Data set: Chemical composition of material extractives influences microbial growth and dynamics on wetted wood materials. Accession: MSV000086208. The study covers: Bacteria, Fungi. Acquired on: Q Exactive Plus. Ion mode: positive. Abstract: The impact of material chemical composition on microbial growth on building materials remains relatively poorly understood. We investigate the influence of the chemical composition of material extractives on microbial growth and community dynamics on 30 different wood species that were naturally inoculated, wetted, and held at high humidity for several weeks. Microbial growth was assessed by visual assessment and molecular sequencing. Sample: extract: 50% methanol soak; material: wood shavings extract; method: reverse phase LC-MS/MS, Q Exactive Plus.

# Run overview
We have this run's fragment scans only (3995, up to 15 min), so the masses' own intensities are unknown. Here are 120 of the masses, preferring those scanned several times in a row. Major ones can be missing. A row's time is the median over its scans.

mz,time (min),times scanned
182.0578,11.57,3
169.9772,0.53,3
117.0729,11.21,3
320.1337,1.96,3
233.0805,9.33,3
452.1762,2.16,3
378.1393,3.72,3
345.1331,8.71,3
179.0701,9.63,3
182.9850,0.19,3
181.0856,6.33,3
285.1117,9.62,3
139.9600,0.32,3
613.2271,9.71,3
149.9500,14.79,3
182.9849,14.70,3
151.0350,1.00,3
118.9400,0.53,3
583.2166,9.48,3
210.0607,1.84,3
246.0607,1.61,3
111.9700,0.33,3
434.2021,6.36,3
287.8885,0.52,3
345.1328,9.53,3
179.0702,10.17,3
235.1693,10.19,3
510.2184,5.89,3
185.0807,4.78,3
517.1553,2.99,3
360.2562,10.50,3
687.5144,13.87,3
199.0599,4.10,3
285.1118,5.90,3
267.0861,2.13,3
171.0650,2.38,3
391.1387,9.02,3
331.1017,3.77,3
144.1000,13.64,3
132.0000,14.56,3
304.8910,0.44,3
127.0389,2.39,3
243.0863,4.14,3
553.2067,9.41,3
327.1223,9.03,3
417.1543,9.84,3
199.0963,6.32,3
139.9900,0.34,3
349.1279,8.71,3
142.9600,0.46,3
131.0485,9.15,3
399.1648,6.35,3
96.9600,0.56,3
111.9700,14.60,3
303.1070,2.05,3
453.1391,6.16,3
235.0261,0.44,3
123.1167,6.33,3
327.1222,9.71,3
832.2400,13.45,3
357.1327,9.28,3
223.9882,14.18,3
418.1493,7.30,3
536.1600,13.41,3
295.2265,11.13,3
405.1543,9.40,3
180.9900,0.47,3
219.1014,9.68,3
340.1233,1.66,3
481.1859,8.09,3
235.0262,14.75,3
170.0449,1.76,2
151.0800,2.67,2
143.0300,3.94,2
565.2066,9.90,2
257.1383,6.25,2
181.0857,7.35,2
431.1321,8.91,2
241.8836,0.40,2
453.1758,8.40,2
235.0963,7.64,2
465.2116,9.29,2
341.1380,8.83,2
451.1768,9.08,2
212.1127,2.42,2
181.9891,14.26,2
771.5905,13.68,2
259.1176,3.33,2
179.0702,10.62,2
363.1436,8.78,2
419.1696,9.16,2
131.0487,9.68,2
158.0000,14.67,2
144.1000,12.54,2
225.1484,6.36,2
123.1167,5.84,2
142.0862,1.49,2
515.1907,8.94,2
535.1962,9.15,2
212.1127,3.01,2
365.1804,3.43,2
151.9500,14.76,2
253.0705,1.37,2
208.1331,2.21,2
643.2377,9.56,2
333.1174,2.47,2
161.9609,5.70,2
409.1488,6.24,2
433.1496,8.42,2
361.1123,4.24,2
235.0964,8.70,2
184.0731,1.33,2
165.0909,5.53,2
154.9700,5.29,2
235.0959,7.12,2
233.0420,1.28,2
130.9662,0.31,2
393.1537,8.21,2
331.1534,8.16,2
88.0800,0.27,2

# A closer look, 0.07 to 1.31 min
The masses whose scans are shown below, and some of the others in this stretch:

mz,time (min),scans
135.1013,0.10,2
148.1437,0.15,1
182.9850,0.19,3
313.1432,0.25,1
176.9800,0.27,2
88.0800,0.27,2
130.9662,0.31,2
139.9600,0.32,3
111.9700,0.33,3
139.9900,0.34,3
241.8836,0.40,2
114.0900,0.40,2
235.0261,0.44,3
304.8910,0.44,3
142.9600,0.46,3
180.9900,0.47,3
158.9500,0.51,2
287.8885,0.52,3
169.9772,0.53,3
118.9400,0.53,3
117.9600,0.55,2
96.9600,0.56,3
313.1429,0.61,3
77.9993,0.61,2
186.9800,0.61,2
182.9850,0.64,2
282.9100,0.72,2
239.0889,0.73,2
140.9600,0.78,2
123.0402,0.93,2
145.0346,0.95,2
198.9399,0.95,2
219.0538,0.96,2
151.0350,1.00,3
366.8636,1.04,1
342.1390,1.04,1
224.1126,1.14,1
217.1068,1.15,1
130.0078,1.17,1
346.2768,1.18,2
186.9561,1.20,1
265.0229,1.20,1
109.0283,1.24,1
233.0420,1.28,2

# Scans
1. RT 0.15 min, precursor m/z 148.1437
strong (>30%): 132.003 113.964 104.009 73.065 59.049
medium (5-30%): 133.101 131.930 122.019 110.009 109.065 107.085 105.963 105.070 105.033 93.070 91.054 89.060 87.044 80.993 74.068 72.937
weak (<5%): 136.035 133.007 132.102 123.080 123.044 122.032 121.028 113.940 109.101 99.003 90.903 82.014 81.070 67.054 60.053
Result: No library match. No confident formula. By mass alone: 59.049 C3H7O+.

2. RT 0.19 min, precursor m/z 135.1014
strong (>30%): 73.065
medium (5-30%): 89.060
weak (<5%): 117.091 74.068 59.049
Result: Ion formula C6H15O3+; adduct and structure open. Class: Organooxygen compounds.
Fragment ions:
- 73.065: C4H9O+ loss of C2H6O2
- 89.060: C4H9O2+ loss of C2H6O

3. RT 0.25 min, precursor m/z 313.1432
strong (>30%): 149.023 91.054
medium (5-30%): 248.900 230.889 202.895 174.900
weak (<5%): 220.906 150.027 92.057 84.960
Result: [M+H]+ of C19H20O4: Benzyl butyl phthalate, CCCCOC(=O)c1ccccc1C(=O)OCc1ccccc1, or an isomer much like it. Class: Benzene and substituted derivatives.
Ranked candidates for C19H20O4 [M+H]+:
- Benzyl butyl phthalate, CCCCOC(=O)c1ccccc1C(=O)OCc1ccccc1, p=0.47
- other, p=0.53
Fragment ions:
- 91.054: C7H7+
- 149.023: C8H5O3+ loss of C11H16O

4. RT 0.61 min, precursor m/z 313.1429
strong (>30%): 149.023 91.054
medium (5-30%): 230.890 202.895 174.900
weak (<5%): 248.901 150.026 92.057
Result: [M+H]+ of C19H20O4: Benzyl butyl phthalate, CCCCOC(=O)c1ccccc1C(=O)OCc1ccccc1, or an isomer much like it. Class: Benzene and substituted derivatives.
Ranked candidates for C19H20O4 [M+H]+:
- Benzyl butyl phthalate, CCCCOC(=O)c1ccccc1C(=O)OCc1ccccc1, p=0.47
- other, p=0.53
Fragment ions:
- 91.054: C7H7+
- 149.023: C8H5O3+ loss of C11H16O

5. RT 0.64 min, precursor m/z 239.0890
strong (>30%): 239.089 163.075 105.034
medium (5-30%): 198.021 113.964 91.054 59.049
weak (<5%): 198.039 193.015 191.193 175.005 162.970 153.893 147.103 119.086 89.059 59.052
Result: Ion formula C10H16NaO5+; adduct and structure open. This ion alone may not settle the call.
Fragment ions:
- 59.049: C3H7O+ loss of C7H9NaO4
- 91.054: C7H7+
- 105.034: C7H5O+
- 119.086: C9H11+
- 163.075: C10H11O2+
- 239.089: C10H16NaO5+ precursor

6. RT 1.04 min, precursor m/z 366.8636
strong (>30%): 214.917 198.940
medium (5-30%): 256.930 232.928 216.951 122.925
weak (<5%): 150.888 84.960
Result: Reads as inorganic or metal-containing ion.

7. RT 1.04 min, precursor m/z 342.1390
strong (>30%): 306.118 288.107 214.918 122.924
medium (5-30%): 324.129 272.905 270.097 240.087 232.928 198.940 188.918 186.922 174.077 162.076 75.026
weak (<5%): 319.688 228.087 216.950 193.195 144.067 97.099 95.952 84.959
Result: Ion C12H24NO10+, likely [M+H]+ of C12H23NO10; structure open.
Ranked candidates for C12H23NO10 [M+H]+:
- O=CC(O)C(O)C(O)C(O)CNC(C=O)C(O)C(O)C(O)CO (in silico), p=0.07
- O=C(CNC1C(O)OC(CO)C(O)C1O)C(O)C(O)C(O)CO, p=0.06
- NC(C=O)C(O)C(OC1OC(CO)C(O)C(O)C1O)C(O)CO, p=0.04
- NC1C(OC(C(O)C=O)C(O)C(O)CO)OC(CO)C(O)C1O, p=0.04
- other, p=0.79
Fragment ions:
- 162.076: C6H12NO4+ loss of C6H12O6
- 174.077: C7H12NO4+ loss of C5H12O6
- 228.087: C10H14NO5+
- 240.087: C11H14NO5+
- 270.097: C12H16NO6+
- 288.107: C12H18NO7+ loss of 3 H2O
- 306.118: C12H20NO8+ loss of 2 H2O
- 324.129: C12H22NO9+ loss of H2O

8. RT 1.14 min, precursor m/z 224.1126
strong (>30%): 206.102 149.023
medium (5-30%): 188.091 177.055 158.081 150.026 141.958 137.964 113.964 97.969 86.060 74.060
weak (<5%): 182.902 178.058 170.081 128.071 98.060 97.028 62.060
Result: Tentative composition C8H18NO6+. Much of the strong signal is not assigned to this ion.

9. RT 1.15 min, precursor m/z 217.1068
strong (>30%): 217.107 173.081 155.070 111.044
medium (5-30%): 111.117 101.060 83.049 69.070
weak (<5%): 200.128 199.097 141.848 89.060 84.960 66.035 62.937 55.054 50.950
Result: Ion formula C10H17O5+; adduct and structure open.
Fragment ions:
- 55.054: C4H7+ loss of C6H10O5
- 69.070: C5H9+ loss of C5H8O5
- 83.049: C5H7O+ loss of C5H10O4
- 89.060: C4H9O2+ loss of C6H8O3
- 101.060: C5H9O2+ loss of C5H8O3
- 111.044: C6H7O2+ loss of C4H10O3
- 111.117: C8H15+ loss of C2H2O5
- 155.070: C8H11O3+ loss of C2H6O2
- 173.081: C8H13O4+ loss of C2H4O
- 199.097: C10H15O4+ loss of H2O
- 217.107: C10H17O5+ precursor

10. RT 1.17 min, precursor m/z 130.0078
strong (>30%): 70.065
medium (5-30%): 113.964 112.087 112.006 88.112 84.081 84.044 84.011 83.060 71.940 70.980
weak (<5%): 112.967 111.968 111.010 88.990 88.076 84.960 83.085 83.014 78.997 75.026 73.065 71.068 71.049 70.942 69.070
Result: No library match. No confident formula.

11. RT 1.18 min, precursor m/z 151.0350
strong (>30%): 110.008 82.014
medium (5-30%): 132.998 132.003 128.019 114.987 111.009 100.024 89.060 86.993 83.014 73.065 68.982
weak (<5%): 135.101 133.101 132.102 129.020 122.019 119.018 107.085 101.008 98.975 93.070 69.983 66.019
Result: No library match. Formula candidates: C3H7N2O5+ 0.09.

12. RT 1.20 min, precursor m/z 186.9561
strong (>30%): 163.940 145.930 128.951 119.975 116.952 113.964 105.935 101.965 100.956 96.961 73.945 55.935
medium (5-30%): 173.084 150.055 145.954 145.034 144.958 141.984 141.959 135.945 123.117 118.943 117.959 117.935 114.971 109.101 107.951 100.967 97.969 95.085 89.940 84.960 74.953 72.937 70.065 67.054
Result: Reads as inorganic or metal-containing ion.

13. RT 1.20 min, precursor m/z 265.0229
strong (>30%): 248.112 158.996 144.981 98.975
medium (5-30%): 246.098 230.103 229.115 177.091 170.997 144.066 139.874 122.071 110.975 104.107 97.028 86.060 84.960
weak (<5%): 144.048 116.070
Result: Reads as calcium adduct ion (CaC7H13O8+).

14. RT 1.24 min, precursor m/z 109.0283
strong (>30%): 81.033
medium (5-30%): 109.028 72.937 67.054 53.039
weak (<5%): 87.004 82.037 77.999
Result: Ion formula C6H5O2+; adduct and structure open.
Ranked candidates:
- 1,4-benzoquinone, O=C1C=CC(=O)C=C1 as [M+H]+, p=0.27
- 5-Hydroxymethyl-2-furancarboxaldehyde, O=Cc1ccc(CO)o1 as [M+H-H2O]+, p=0.10
- 1,2-Benzoquinone, O=C1C=CC=CC1=O as [M+H]+, p=0.06
- other, p=0.57
Fragment ions:
- 53.039: C4H5+ loss of C2O2
- 81.033: C5H5O+ loss of CO
- 109.028: C6H5O2+ precursor

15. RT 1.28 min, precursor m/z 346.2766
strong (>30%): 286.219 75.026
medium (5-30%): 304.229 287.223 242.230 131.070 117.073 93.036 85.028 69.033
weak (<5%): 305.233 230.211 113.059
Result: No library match. Formula candidates: C19H40NO2S+ 0.09. Mass differences fit C3H6 to 304.229. By mass alone: 85.028 C4H5O2+.

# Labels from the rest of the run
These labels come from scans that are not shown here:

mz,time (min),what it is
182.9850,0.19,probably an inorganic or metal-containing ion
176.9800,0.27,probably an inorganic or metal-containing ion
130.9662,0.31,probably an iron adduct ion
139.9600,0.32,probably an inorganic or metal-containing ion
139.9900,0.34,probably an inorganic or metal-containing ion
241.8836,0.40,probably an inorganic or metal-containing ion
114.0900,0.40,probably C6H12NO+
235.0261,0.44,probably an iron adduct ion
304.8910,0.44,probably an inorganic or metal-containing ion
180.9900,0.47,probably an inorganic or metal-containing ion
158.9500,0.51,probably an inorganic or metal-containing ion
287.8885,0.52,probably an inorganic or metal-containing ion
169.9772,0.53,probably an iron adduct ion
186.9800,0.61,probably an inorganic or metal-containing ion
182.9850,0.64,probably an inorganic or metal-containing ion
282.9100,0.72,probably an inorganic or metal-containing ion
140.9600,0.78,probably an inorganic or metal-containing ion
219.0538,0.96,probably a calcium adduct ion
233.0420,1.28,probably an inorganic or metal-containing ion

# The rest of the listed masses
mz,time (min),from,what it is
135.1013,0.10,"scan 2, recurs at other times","C6H15O3+ (perhaps background, or a peak's tail)"
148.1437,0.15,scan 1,unlabelled
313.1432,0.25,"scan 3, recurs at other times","Benzyl butyl phthalate or an isomer, C19H20O4 [M+H]+, usually a lab contaminant (perhaps background, or a peak's tail)"
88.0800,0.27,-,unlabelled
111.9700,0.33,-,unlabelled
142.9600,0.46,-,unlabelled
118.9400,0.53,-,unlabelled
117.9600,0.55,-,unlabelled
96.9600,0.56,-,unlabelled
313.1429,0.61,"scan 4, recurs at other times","Benzyl butyl phthalate or an isomer, C19H20O4 [M+H]+, usually a lab contaminant (perhaps background, or a peak's tail)"
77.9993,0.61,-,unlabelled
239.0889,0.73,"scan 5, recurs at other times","probably C10H16NaO5+ (perhaps background, or a peak's tail)"
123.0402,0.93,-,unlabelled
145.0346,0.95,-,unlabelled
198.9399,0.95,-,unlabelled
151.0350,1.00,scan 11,unlabelled
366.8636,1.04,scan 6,probably an inorganic or metal-containing ion
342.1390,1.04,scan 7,probably C12H23NO10 [M+H]+
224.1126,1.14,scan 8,tentatively C8H18NO6+ (the spectrum may be mixed)
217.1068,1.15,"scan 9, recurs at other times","C10H17O5+ (perhaps background, or a peak's tail)"
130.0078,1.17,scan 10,unlabelled
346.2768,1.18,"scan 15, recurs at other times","unlabelled (perhaps background, or a peak's tail)"
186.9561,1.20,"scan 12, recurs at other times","probably an inorganic or metal-containing ion (perhaps background, or a peak's tail)"
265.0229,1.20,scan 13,probably a calcium adduct ion
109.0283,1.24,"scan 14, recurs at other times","C6H5O2+ (perhaps background, or a peak's tail)"